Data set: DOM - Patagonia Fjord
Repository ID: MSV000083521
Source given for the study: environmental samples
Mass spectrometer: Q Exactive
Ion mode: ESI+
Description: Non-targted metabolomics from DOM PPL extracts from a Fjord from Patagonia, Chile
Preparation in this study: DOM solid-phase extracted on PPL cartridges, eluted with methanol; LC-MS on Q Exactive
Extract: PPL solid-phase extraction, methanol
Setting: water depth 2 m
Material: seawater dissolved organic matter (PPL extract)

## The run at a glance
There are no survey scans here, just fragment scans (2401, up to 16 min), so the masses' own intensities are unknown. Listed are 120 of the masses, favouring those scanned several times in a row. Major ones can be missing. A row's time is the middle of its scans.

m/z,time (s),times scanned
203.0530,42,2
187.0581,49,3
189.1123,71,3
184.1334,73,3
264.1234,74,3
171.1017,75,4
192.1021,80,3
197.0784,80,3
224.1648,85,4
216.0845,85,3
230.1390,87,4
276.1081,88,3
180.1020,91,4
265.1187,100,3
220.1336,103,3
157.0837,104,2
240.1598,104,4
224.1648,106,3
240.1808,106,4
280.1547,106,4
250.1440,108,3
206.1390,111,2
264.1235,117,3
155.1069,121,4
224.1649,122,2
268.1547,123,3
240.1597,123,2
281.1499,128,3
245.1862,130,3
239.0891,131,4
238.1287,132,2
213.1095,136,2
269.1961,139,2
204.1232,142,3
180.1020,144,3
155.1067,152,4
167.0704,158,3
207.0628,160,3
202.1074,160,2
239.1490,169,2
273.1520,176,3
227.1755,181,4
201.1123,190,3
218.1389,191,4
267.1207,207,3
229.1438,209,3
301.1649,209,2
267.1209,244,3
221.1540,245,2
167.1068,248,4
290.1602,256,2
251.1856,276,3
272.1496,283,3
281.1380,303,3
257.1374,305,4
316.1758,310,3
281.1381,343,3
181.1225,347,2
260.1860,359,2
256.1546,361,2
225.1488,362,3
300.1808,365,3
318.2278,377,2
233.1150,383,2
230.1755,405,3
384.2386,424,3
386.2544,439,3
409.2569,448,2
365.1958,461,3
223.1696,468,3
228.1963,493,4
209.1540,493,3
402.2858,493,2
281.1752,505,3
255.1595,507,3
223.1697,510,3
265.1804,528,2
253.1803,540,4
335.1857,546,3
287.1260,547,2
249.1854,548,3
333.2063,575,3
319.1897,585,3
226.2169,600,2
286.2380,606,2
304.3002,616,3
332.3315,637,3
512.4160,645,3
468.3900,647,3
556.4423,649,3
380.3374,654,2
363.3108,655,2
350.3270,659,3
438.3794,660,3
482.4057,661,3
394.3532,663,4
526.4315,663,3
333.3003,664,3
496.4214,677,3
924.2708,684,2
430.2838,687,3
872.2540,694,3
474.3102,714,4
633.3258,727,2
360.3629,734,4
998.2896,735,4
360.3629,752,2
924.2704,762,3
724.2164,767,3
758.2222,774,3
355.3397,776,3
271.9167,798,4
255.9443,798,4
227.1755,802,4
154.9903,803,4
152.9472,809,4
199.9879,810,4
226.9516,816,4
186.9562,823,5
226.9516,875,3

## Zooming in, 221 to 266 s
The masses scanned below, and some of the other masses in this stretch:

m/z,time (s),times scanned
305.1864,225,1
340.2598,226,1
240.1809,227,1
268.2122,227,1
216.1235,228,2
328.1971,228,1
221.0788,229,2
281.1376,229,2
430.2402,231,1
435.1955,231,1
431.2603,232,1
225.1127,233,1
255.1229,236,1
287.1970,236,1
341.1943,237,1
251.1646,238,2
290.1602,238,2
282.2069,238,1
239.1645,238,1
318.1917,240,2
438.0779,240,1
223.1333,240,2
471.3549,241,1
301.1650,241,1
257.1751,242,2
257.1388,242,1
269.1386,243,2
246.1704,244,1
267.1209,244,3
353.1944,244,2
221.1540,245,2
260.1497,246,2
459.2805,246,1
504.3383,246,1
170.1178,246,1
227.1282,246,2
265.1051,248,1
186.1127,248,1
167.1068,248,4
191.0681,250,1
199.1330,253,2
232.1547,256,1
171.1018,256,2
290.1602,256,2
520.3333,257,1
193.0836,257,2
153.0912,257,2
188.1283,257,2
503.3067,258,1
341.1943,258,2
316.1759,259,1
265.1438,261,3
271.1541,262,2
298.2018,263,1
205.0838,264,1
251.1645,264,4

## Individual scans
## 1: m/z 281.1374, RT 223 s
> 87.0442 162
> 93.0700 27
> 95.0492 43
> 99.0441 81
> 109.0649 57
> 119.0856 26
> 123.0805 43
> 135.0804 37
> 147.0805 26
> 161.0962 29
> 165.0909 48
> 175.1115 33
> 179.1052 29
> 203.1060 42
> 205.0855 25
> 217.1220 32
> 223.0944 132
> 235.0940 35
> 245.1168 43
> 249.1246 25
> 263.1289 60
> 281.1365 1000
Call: Best ion formula, uncertain: C13H22NaO5+. This scan alone may not settle the call. Confidence 0.76.
Fragment ions:
  87.0442 = C4H7O2+
  93.0700 = C7H9+
  95.0492 = C6H7O+
  99.0441 = C5H7O2+
  109.0649 = C7H9O+
  119.0856 = C9H11+
  147.0805 = C10H11O+
  161.0962 = C11H13O+
  165.0909 = C10H13O2+
  175.1115 = C12H15O+
  179.1052 = C9H16NaO2+
  203.1060 = C13H15O2+
  223.0944 = C10H16NaO4+
  235.0940 = C11H16NaO4+
  281.1365 = C13H22NaO5+ precursor

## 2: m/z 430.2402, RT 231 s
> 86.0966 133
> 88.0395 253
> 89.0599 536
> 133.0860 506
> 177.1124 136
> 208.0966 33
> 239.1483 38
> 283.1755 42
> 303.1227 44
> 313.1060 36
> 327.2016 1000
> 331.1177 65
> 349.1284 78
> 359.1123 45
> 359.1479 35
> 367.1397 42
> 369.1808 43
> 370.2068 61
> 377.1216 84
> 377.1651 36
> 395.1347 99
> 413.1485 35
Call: Fragments with one fitting formula: 89.0599 C4H9O2+, 88.0395 C3H6NO2+, 86.0966 C5H12N+. Commonly read as 89.0599 (polyethylene glycol unit), though other structures fit.

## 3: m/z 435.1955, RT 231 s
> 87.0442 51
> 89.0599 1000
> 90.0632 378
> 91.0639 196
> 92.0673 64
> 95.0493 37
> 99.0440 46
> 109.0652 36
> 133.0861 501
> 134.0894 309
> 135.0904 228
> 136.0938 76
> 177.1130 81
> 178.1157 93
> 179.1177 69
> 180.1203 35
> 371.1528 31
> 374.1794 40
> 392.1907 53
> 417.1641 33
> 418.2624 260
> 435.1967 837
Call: Fragments with one fitting formula: 89.0599 C4H9O2+, 87.0442 C4H7O2+. Commonly read as 89.0599 (polyethylene glycol unit), though other structures fit.

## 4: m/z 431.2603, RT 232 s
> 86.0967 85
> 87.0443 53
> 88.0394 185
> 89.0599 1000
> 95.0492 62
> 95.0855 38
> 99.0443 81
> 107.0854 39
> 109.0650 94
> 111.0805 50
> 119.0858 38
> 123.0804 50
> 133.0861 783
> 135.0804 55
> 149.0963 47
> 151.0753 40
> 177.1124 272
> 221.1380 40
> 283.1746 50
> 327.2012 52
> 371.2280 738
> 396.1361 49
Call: Ion C17H39N2O10+, likely [M+NH4]+ of C17H35NO10; structure open. Confidence 0.78.
Fragment ions:
  86.0967 = C5H12N+
  87.0443 = C4H7O2+
  88.0394 = C3H6NO2+
  89.0599 = C4H9O2+
  95.0492 = C6H7O+
  99.0443 = C5H7O2+
  109.0650 = C7H9O+
  111.0805 = C7H11O+
  177.1124 = C8H17O4+
  283.1746 = C12H27O7+
  327.2012 = C14H31O8+
  371.2280 = C16H35O9+
Candidates for C17H35NO10 [M+NH4]+, with the chance of each:
  NC(=O)OCCOCCOCCOCCOCCOCCOCCOCCO (in silico) (0.22)
  not listed (0.78)

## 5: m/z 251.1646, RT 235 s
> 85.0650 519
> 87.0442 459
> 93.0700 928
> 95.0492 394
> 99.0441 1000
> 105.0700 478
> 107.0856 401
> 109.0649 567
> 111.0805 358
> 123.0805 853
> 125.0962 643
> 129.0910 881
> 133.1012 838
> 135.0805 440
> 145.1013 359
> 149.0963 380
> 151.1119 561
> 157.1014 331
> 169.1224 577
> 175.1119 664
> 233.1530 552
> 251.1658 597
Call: Composition C15H23O3+; not identified further. Confidence 1.00.
Fragment ions:
  85.0650 = C5H9O+
  87.0442 = C4H7O2+
  93.0700 = C7H9+
  95.0492 = C6H7O+
  99.0441 = C5H7O2+
  105.0700 = C8H9+
  107.0856 = C8H11+
  109.0649 = C7H9O+
  111.0805 = C7H11O+
  125.0962 = C8H13O+
  129.0910 = C7H13O2+
  145.1013 = C11H13+
  151.1119 = C10H15O+
  157.1014 = C12H13+
  169.1224 = C10H17O2+
  175.1119 = C12H15O+
  233.1530 = C15H21O2+
  251.1658 = C15H23O3+ precursor

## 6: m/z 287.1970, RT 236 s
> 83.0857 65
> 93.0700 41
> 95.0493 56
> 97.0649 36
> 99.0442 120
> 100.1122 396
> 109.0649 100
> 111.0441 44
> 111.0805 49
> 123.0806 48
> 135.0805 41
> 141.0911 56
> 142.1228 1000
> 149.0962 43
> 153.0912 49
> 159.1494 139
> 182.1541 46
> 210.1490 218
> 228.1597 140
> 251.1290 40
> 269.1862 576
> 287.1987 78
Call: Ion C14H27N2O4+, likely [M+H]+ of C14H26N2O4; structure open. Confidence 0.92. Likely class: Fatty Acyls.
Fragment ions:
  83.0857 = C6H11+
  93.0700 = C7H9+
  95.0493 = C6H7O+
  99.0442 = C5H7O2+
  100.1122 = C6H14N+
  109.0649 = C7H9O+
  111.0441 = C6H7O2+
  111.0805 = C7H11O+
  141.0911 = C8H13O2+
  142.1228 = C8H16NO+
  153.0912 = C9H13O2+
  159.1494 = C8H19N2O+
  182.1541 = C11H20NO+
  210.1490 = C12H20NO2+
  228.1597 = C12H22NO3+
  269.1862 = C14H25N2O3+
  287.1987 = C14H27N2O4+ precursor
Candidates for C14H26N2O4 [M+H]+, with the chance of each:
  CC(=O)NCCCCCCNC(=O)CCCCC(=O)O (in silico) (0.17)
  not listed (0.83)

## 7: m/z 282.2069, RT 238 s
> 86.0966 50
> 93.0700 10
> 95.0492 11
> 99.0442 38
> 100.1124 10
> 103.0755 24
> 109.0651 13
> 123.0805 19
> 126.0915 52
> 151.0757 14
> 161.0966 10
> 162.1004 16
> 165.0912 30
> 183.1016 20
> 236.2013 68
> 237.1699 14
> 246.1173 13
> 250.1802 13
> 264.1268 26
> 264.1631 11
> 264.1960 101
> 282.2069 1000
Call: Composition C16H28NO3+; not identified further. Confidence 0.99.
Fragment ions:
  86.0966 = C5H12N+
  93.0700 = C7H9+
  95.0492 = C6H7O+
  99.0442 = C5H7O2+
  100.1124 = C6H14N+
  103.0755 = C5H11O2+
  109.0651 = C7H9O+
  126.0915 = C7H12NO+
  151.0757 = C9H11O2+
  165.0912 = C10H13O2+
  183.1016 = C10H15O3+
  236.2013 = C15H26NO+
  250.1802 = C15H24NO2+
  264.1960 = C16H26NO2+
  282.2069 = C16H28NO3+ precursor

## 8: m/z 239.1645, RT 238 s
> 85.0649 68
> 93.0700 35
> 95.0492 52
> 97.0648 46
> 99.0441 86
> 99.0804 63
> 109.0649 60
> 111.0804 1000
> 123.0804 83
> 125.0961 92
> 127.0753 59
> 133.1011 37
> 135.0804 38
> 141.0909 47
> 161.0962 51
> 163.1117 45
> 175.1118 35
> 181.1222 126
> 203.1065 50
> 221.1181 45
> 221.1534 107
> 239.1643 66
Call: Composition C14H23O3+; not identified further. Possibly formed in the source. Confidence 0.99.
Fragment ions:
  85.0649 = C5H9O+
  95.0492 = C6H7O+
  97.0648 = C6H9O+
  99.0441 = C5H7O2+
  99.0804 = C6H11O+
  109.0649 = C7H9O+
  111.0804 = C7H11O+
  125.0961 = C8H13O+
  127.0753 = C7H11O2+
  141.0909 = C8H13O2+
  161.0962 = C11H13O+
  163.1117 = C11H15O+
  181.1222 = C11H17O2+
  221.1534 = C14H21O2+
  239.1643 = C14H23O3+ precursor

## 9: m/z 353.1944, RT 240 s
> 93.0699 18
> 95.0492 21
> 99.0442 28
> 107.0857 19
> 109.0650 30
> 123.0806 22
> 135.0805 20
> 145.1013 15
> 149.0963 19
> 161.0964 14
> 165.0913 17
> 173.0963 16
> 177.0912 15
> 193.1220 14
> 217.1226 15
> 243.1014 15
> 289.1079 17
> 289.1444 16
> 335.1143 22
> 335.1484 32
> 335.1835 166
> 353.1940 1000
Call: Best ion formula, uncertain: C17H30NaO6+. This scan alone may not settle the call. Confidence 0.79.
Fragment ions:
  93.0699 = C7H9+
  95.0492 = C6H7O+
  99.0442 = C5H7O2+
  107.0857 = C8H11+
  109.0650 = C7H9O+
  145.1013 = C11H13+
  161.0964 = C11H13O+
  165.0913 = C10H13O2+
  173.0963 = C12H13O+
  177.0912 = C11H13O2+
  193.1220 = C12H17O2+
  217.1226 = C14H17O2+
  335.1835 = C17H28NaO5+
  353.1940 = C17H30NaO6+ precursor

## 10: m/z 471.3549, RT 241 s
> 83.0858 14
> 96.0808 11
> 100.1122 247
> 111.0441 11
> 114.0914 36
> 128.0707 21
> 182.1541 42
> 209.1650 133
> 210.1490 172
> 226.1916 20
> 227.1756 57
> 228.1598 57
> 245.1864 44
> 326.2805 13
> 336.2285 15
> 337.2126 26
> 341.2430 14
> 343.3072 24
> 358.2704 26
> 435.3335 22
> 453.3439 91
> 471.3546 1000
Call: [M+H]+ of C24H46N4O5; a weak lead is NCCCCCCNC(=O)CCCCC(=O)NCCCCCCNC(=O)CCCCC(=O)O or something close to it. Confidence 0.52.
Fragment ions:
  83.0858 = C6H11+
  96.0808 = C6H10N+
  100.1122 = C6H14N+
  111.0441 = C6H7O2+
  114.0914 = C6H12NO+
  128.0707 = C6H10NO2+
  182.1541 = C11H20NO+
  209.1650 = C12H21N2O+
  210.1490 = C12H20NO2+
  226.1916 = C12H24N3O+
  227.1756 = C12H23N2O2+
  228.1598 = C12H22NO3+
  245.1864 = C12H25N2O3+
  326.2805 = C18H36N3O2+
  341.2430 = C18H33N2O4+
  343.3072 = C18H39N4O2+
  358.2704 = C18H36N3O4+
  435.3335 = C24H43N4O3+
  453.3439 = C24H45N4O4+
  471.3546 = C24H47N4O5+ precursor
Candidates for C24H46N4O5 [M+H]+, with the chance of each:
  NCCCCCCNC(=O)CCCCC(=O)NCCCCCCNC(=O)CCCCC(=O)O (0.40)
  not listed (0.60)

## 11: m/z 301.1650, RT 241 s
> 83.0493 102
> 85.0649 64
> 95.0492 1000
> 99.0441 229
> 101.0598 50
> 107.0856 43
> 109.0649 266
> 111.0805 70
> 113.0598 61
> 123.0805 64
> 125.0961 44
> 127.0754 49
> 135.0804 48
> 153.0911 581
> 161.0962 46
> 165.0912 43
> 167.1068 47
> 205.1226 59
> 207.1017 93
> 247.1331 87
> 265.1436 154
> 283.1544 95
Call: Ion C15H25O6+, likely [M+H]+ of C15H24O6; structure open. Confidence 0.86.
Fragment ions:
  83.0493 = C5H7O+
  85.0649 = C5H9O+
  95.0492 = C6H7O+
  99.0441 = C5H7O2+
  101.0598 = C5H9O2+
  107.0856 = C8H11+
  109.0649 = C7H9O+
  111.0805 = C7H11O+
  113.0598 = C6H9O2+
  125.0961 = C8H13O+
  127.0754 = C7H11O2+
  153.0911 = C9H13O2+
  161.0962 = C11H13O+
  165.0912 = C10H13O2+
  167.1068 = C10H15O2+
  205.1226 = C13H17O2+
  207.1017 = C12H15O3+
  247.1331 = C15H19O3+
  265.1436 = C15H21O4+
  283.1544 = C15H23O5+

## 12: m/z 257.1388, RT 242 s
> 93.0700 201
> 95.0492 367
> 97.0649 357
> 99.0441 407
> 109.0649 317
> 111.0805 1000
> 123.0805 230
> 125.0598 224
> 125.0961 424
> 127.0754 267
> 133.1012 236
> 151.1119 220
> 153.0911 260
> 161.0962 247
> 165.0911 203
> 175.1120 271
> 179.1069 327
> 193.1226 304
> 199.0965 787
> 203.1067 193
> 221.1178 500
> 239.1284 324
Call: Composition C13H21O5+; not identified further. This ion alone may not settle the call. Confidence 0.98.
Fragment ions:
  93.0700 = C7H9+
  95.0492 = C6H7O+
  97.0649 = C6H9O+
  99.0441 = C5H7O2+
  109.0649 = C7H9O+
  111.0805 = C7H11O+
  125.0598 = C7H9O2+
  125.0961 = C8H13O+
  127.0754 = C7H11O2+
  151.1119 = C10H15O+
  153.0911 = C9H13O2+
  161.0962 = C11H13O+
  165.0911 = C10H13O2+
  175.1120 = C12H15O+
  179.1069 = C11H15O2+
  193.1226 = C12H17O2+
  199.0965 = C10H15O4+
  203.1067 = C13H15O2+
  221.1178 = C13H17O3+
  239.1284 = C13H19O4+

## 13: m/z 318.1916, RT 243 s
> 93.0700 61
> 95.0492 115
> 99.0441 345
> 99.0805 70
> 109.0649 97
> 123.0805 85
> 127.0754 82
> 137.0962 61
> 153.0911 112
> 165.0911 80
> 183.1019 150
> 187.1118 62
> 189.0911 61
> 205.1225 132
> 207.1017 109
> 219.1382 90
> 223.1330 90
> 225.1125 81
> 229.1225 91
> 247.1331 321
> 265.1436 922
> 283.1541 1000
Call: Appears at about the same time as scan 11, and the two masses fit one molecule, C15H24O6, as [M+H]+ there and [M+NH4]+ here. The ion is then C15H28NO6+.
Fragment ions:
  93.0700 = C7H9+
  95.0492 = C6H7O+
  99.0441 = C5H7O2+
  99.0805 = C6H11O+
  109.0649 = C7H9O+
  127.0754 = C7H11O2+
  137.0962 = C9H13O+
  153.0911 = C9H13O2+
  165.0911 = C10H13O2+
  183.1019 = C10H15O3+
  187.1118 = C13H15O+
  189.0911 = C12H13O2+
  205.1225 = C13H17O2+
  207.1017 = C12H15O3+
  219.1382 = C14H19O2+
  223.1330 = C13H19O3+
  225.1125 = C12H17O4+
  229.1225 = C15H17O2+
  247.1331 = C15H19O3+
  265.1436 = C15H21O4+
  283.1541 = C15H23O5+

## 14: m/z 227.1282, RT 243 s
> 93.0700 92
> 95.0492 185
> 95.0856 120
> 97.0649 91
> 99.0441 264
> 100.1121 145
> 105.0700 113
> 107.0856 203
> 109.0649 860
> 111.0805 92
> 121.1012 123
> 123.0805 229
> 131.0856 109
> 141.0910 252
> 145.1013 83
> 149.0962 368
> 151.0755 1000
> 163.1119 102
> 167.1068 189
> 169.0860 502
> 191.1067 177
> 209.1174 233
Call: Composition C12H19O4+; not identified further. Confidence 1.00.
Fragment ions:
  93.0700 = C7H9+
  95.0492 = C6H7O+
  95.0856 = C7H11+
  97.0649 = C6H9O+
  99.0441 = C5H7O2+
  105.0700 = C8H9+
  107.0856 = C8H11+
  109.0649 = C7H9O+
  111.0805 = C7H11O+
  131.0856 = C10H11+
  141.0910 = C8H13O2+
  145.1013 = C11H13+
  151.0755 = C9H11O2+
  163.1119 = C11H15O+
  167.1068 = C10H15O2+
  169.0860 = C9H13O3+
  191.1067 = C12H15O2+
  209.1174 = C12H17O3+

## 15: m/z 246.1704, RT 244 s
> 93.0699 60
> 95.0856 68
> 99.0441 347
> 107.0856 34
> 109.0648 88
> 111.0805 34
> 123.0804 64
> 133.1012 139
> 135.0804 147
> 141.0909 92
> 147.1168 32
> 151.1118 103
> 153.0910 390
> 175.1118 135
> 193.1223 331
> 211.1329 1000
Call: Composition C12H24NO4+; not identified further. Confidence 1.00.
Fragment ions:
  93.0699 = C7H9+
  95.0856 = C7H11+
  99.0441 = C5H7O2+
  109.0648 = C7H9O+
  141.0909 = C8H13O2+
  151.1118 = C10H15O+
  153.0910 = C9H13O2+
  175.1118 = C12H15O+
  193.1223 = C12H17O2+
  211.1329 = C12H19O3+

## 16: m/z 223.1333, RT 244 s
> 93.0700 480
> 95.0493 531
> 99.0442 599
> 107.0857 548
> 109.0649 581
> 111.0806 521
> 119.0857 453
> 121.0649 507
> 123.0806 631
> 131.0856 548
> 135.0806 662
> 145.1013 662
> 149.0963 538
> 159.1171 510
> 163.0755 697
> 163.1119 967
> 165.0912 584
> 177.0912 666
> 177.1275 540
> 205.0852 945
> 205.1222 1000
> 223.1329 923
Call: Composition C13H19O3+; not identified further. Confidence 1.00.
Fragment ions:
  93.0700 = C7H9+
  95.0493 = C6H7O+
  99.0442 = C5H7O2+
  107.0857 = C8H11+
  109.0649 = C7H9O+
  111.0806 = C7H11O+
  119.0857 = C9H11+
  121.0649 = C8H9O+
  131.0856 = C10H11+
  145.1013 = C11H13+
  159.1171 = C12H15+
  163.0755 = C10H11O2+
  163.1119 = C11H15O+
  165.0912 = C10H13O2+
  177.0912 = C11H13O2+
  177.1275 = C12H17O+
  205.1222 = C13H17O2+
  223.1329 = C13H19O3+ precursor

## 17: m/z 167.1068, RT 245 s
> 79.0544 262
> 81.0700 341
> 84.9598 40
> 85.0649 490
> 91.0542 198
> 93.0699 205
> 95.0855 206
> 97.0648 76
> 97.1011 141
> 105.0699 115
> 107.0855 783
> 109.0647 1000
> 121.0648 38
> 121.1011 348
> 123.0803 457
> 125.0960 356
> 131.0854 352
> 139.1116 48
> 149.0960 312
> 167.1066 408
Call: Composition C10H15O2+; not identified further. Confidence 1.00.
Fragment ions:
  79.0544 = C6H7+
  81.0700 = C6H9+
  85.0649 = C5H9O+
  91.0542 = C7H7+
  93.0699 = C7H9+
  95.0855 = C7H11+
  97.0648 = C6H9O+
  97.1011 = C7H13+
  105.0699 = C8H9+
  107.0855 = C8H11+
  109.0647 = C7H9O+
  125.0960 = C8H13O+
  131.0854 = C10H11+
  139.1116 = C9H15O+
  167.1066 = C10H15O2+ precursor

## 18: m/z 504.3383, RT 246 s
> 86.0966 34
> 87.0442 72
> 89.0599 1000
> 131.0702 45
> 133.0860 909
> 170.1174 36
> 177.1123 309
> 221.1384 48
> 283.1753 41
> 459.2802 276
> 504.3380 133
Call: [M+NH4]+ of C22H46O11; best candidate, uncertain: CCOCCOCCOCCOCCOCCOCCOCCOCCOCCOCCO. Confidence 0.52. Likely class: Organooxygen compounds.
Fragment ions:
  87.0442 = C4H7O2+
  89.0599 = C4H9O2+
  131.0702 = C6H11O3+
  177.1123 = C8H17O4+
  221.1384 = C10H21O5+
  283.1753 = C12H27O7+
  459.2802 = C20H43O11+
  504.3380 = C22H50NO11+ precursor
Candidates for C22H46O11 [M+NH4]+, with the chance of each:
  CCOCCOCCOCCOCCOCCOCCOCCOCCOCCOCCO (0.52)
  OCCOCCOCCOCCOCCCCOCCOCCOCCOCCOCCO (0.03)
  not listed (0.45)

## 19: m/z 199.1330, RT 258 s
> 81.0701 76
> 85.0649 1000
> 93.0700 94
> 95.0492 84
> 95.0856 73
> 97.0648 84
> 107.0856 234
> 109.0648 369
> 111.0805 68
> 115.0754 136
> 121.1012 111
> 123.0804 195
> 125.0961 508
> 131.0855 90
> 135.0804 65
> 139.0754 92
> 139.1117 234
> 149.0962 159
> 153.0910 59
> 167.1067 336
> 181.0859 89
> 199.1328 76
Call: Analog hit: Methyl jasmonate | CCC=CCC1C(=O)CCC1CC(=O)OC | [M+H]+ | delta -26.0157 | -C2H2. Ion C11H19O3+, neutral C11H18O3. Treat the relationship as a lead only.
Fragment ions:
  81.0701 = C6H9+
  85.0649 = C5H9O+
  93.0700 = C7H9+
  95.0492 = C6H7O+
  95.0856 = C7H11+
  97.0648 = C6H9O+
  107.0856 = C8H11+
  109.0648 = C7H9O+
  111.0805 = C7H11O+
  125.0961 = C8H13O+
  131.0855 = C10H11+
  139.0754 = C8H11O2+
  139.1117 = C9H15O+
  167.1067 = C10H15O2+
  199.1328 = C11H19O3+ precursor

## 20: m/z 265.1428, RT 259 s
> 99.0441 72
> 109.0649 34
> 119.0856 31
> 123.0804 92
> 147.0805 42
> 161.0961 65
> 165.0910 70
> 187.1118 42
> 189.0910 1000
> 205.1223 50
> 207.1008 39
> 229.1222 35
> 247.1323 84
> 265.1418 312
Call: Composition C15H21O4+; not identified further. Confidence 1.00.
Fragment ions:
  99.0441 = C5H7O2+
  147.0805 = C10H11O+
  161.0961 = C11H13O+
  165.0910 = C10H13O2+
  187.1118 = C13H15O+
  189.0910 = C12H13O2+
  205.1223 = C13H17O2+
  247.1323 = C15H19O3+
  265.1418 = C15H21O4+ precursor

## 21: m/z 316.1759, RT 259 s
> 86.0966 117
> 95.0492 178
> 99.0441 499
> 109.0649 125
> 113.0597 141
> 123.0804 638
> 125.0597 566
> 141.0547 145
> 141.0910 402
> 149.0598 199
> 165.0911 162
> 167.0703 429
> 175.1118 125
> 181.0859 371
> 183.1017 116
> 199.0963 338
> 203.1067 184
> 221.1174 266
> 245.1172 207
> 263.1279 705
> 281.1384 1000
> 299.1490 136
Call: Composition C15H26NO6+; not identified further. Confidence 1.00.
Fragment ions:
  95.0492 = C6H7O+
  99.0441 = C5H7O2+
  109.0649 = C7H9O+
  113.0597 = C6H9O2+
  125.0597 = C7H9O2+
  141.0547 = C7H9O3+
  141.0910 = C8H13O2+
  149.0598 = C9H9O2+
  165.0911 = C10H13O2+
  167.0703 = C9H11O3+
  175.1118 = C12H15O+
  181.0859 = C10H13O3+
  183.1017 = C10H15O3+
  199.0963 = C10H15O4+
  203.1067 = C13H15O2+
  221.1174 = C13H17O3+
  245.1172 = C15H17O3+
  263.1279 = C15H19O4+
  281.1384 = C15H21O5+
  299.1490 = C15H23O6+

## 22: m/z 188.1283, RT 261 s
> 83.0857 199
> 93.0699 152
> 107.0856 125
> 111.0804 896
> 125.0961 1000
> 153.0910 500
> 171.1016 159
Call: Composition C9H18NO3+; not identified further. Confidence 1.00. Likely class: Lactones.
Fragment ions:
  83.0857 = C6H11+
  93.0699 = C7H9+
  107.0856 = C8H11+
  111.0804 = C7H11O+
  125.0961 = C8H13O+
  153.0910 = C9H13O2+
  171.1016 = C9H15O3+

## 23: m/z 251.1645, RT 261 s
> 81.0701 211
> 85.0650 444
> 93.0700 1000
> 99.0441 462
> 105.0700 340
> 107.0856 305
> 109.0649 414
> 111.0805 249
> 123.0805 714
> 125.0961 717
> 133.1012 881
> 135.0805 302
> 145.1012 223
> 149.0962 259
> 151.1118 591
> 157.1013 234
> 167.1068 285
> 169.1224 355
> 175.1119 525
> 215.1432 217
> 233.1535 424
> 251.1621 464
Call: Composition C15H23O3+; not identified further. Confidence 1.00.
Fragment ions:
  81.0701 = C6H9+
  85.0650 = C5H9O+
  93.0700 = C7H9+
  99.0441 = C5H7O2+
  105.0700 = C8H9+
  107.0856 = C8H11+
  109.0649 = C7H9O+
  111.0805 = C7H11O+
  125.0961 = C8H13O+
  145.1012 = C11H13+
  151.1118 = C10H15O+
  157.1013 = C12H13+
  167.1068 = C10H15O2+
  169.1224 = C10H17O2+
  175.1119 = C12H15O+
  215.1432 = C15H19O+
  233.1535 = C15H21O2+
  251.1621 = C15H23O3+ precursor

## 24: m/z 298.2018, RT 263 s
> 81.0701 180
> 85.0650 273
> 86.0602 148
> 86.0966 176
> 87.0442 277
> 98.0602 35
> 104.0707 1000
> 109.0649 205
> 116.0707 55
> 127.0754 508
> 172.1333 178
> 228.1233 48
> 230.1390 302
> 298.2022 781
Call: Composition C16H28NO4+; not identified further. Confidence 0.99.
Fragment ions:
  81.0701 = C6H9+
  85.0650 = C5H9O+
  86.0602 = C4H8NO+
  86.0966 = C5H12N+
  87.0442 = C4H7O2+
  104.0707 = C4H10NO2+
  109.0649 = C7H9O+
  116.0707 = C5H10NO2+
  127.0754 = C7H11O2+
  172.1333 = C9H18NO2+
  228.1233 = C11H18NO4+
  230.1390 = C11H20NO4+
  298.2022 = C16H28NO4+ precursor

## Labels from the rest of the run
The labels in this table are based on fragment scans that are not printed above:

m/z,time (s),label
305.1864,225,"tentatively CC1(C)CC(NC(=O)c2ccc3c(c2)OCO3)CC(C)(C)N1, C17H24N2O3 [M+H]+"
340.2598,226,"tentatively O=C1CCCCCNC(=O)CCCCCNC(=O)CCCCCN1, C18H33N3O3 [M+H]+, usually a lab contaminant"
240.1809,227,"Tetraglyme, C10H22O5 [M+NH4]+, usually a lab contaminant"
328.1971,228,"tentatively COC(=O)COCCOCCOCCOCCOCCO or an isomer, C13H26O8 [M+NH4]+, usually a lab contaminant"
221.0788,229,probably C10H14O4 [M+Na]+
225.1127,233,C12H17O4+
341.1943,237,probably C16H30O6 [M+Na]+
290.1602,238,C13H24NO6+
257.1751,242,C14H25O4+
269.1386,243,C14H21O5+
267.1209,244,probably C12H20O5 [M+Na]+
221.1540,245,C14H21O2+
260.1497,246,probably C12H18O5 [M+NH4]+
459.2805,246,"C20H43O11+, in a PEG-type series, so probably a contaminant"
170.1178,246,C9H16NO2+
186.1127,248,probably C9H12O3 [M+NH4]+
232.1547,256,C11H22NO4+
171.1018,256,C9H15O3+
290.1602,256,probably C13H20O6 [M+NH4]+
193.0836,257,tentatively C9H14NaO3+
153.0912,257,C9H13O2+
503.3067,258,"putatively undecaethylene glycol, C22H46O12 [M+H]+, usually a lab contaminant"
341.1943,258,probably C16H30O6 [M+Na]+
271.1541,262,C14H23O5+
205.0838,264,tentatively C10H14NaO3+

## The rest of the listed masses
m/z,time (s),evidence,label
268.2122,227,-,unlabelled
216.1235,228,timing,probably [M+NH4]+ of the molecule that gives 221.0788 (C10H14O4)
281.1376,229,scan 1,tentatively C13H22NaO5+
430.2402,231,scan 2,unlabelled
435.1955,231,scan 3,unlabelled
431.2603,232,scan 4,probably C17H35NO10 [M+NH4]+
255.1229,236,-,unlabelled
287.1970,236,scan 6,probably C14H26N2O4 [M+H]+
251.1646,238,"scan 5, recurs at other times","C15H23O3+ (perhaps background, or a peak's tail)"
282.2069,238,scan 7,C16H28NO3+
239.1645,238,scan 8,C14H23O3+
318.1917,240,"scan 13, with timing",probably [M+NH4]+ of the molecule that gives 301.1650 (C15H24O6)
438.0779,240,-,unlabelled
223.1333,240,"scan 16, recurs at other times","C13H19O3+ (perhaps background, or a peak's tail)"
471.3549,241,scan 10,"tentatively NCCCCCCNC(=O)CCCCC(=O)NCCCCCCNC(=O)CCCCC(=O)O or an isomer, C24H46N4O5 [M+H]+, usually a lab contaminant"
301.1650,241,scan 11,probably C15H24O6 [M+H]+
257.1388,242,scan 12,probably C13H21O5+
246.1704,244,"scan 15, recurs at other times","C12H24NO4+ (perhaps background, or a peak's tail)"
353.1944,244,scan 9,tentatively C17H30NaO6+
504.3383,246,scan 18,"tentatively CCOCCOCCOCCOCCOCCOCCOCCOCCOCCOCCO, C22H46O11 [M+NH4]+, usually a lab contaminant"
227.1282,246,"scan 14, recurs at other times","C12H19O4+ (perhaps background, or a peak's tail)"
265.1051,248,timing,probably [M+Na]+ of the molecule that gives 260.1497 (C12H18O5)
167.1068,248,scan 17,C10H15O2+
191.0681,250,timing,probably [M+Na]+ of the molecule that gives 186.1127 (C9H12O3)
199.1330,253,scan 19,probably C11H18O3 [M+H]+
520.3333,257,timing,"probably [M+NH4]+ of the molecule that gives 503.3067 (putatively undecaethylene glycol), usually a lab contaminant"
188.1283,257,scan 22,C9H18NO3+
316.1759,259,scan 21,C15H26NO6+
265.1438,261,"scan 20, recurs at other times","C15H21O4+ (perhaps background, or a peak's tail)"
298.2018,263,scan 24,C16H28NO4+
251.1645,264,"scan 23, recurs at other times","C15H23O3+ (perhaps background, or a peak's tail)"

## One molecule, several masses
- At 229 s, 2 masses probably come from one molecule, C10H14O4: 221.0788 [M+Na]+ and 216.1235 [M+NH4]+.
- At 241 s, 2 masses probably come from one molecule, C15H24O6: 301.1650 [M+H]+ and 318.1917 [M+NH4]+.
- At 246 s, 2 masses probably come from one molecule, C12H18O5: 260.1497 [M+NH4]+ and 265.1051 [M+Na]+.
- At 248 s, 2 masses probably come from one molecule, C9H12O3: 186.1127 [M+NH4]+ and 191.0681 [M+Na]+.
- At 258 s, 2 masses probably come from one molecule, putatively undecaethylene glycol (C22H46O12), usually a lab contaminant: 503.3067 [M+H]+ and 520.3333 [M+NH4]+.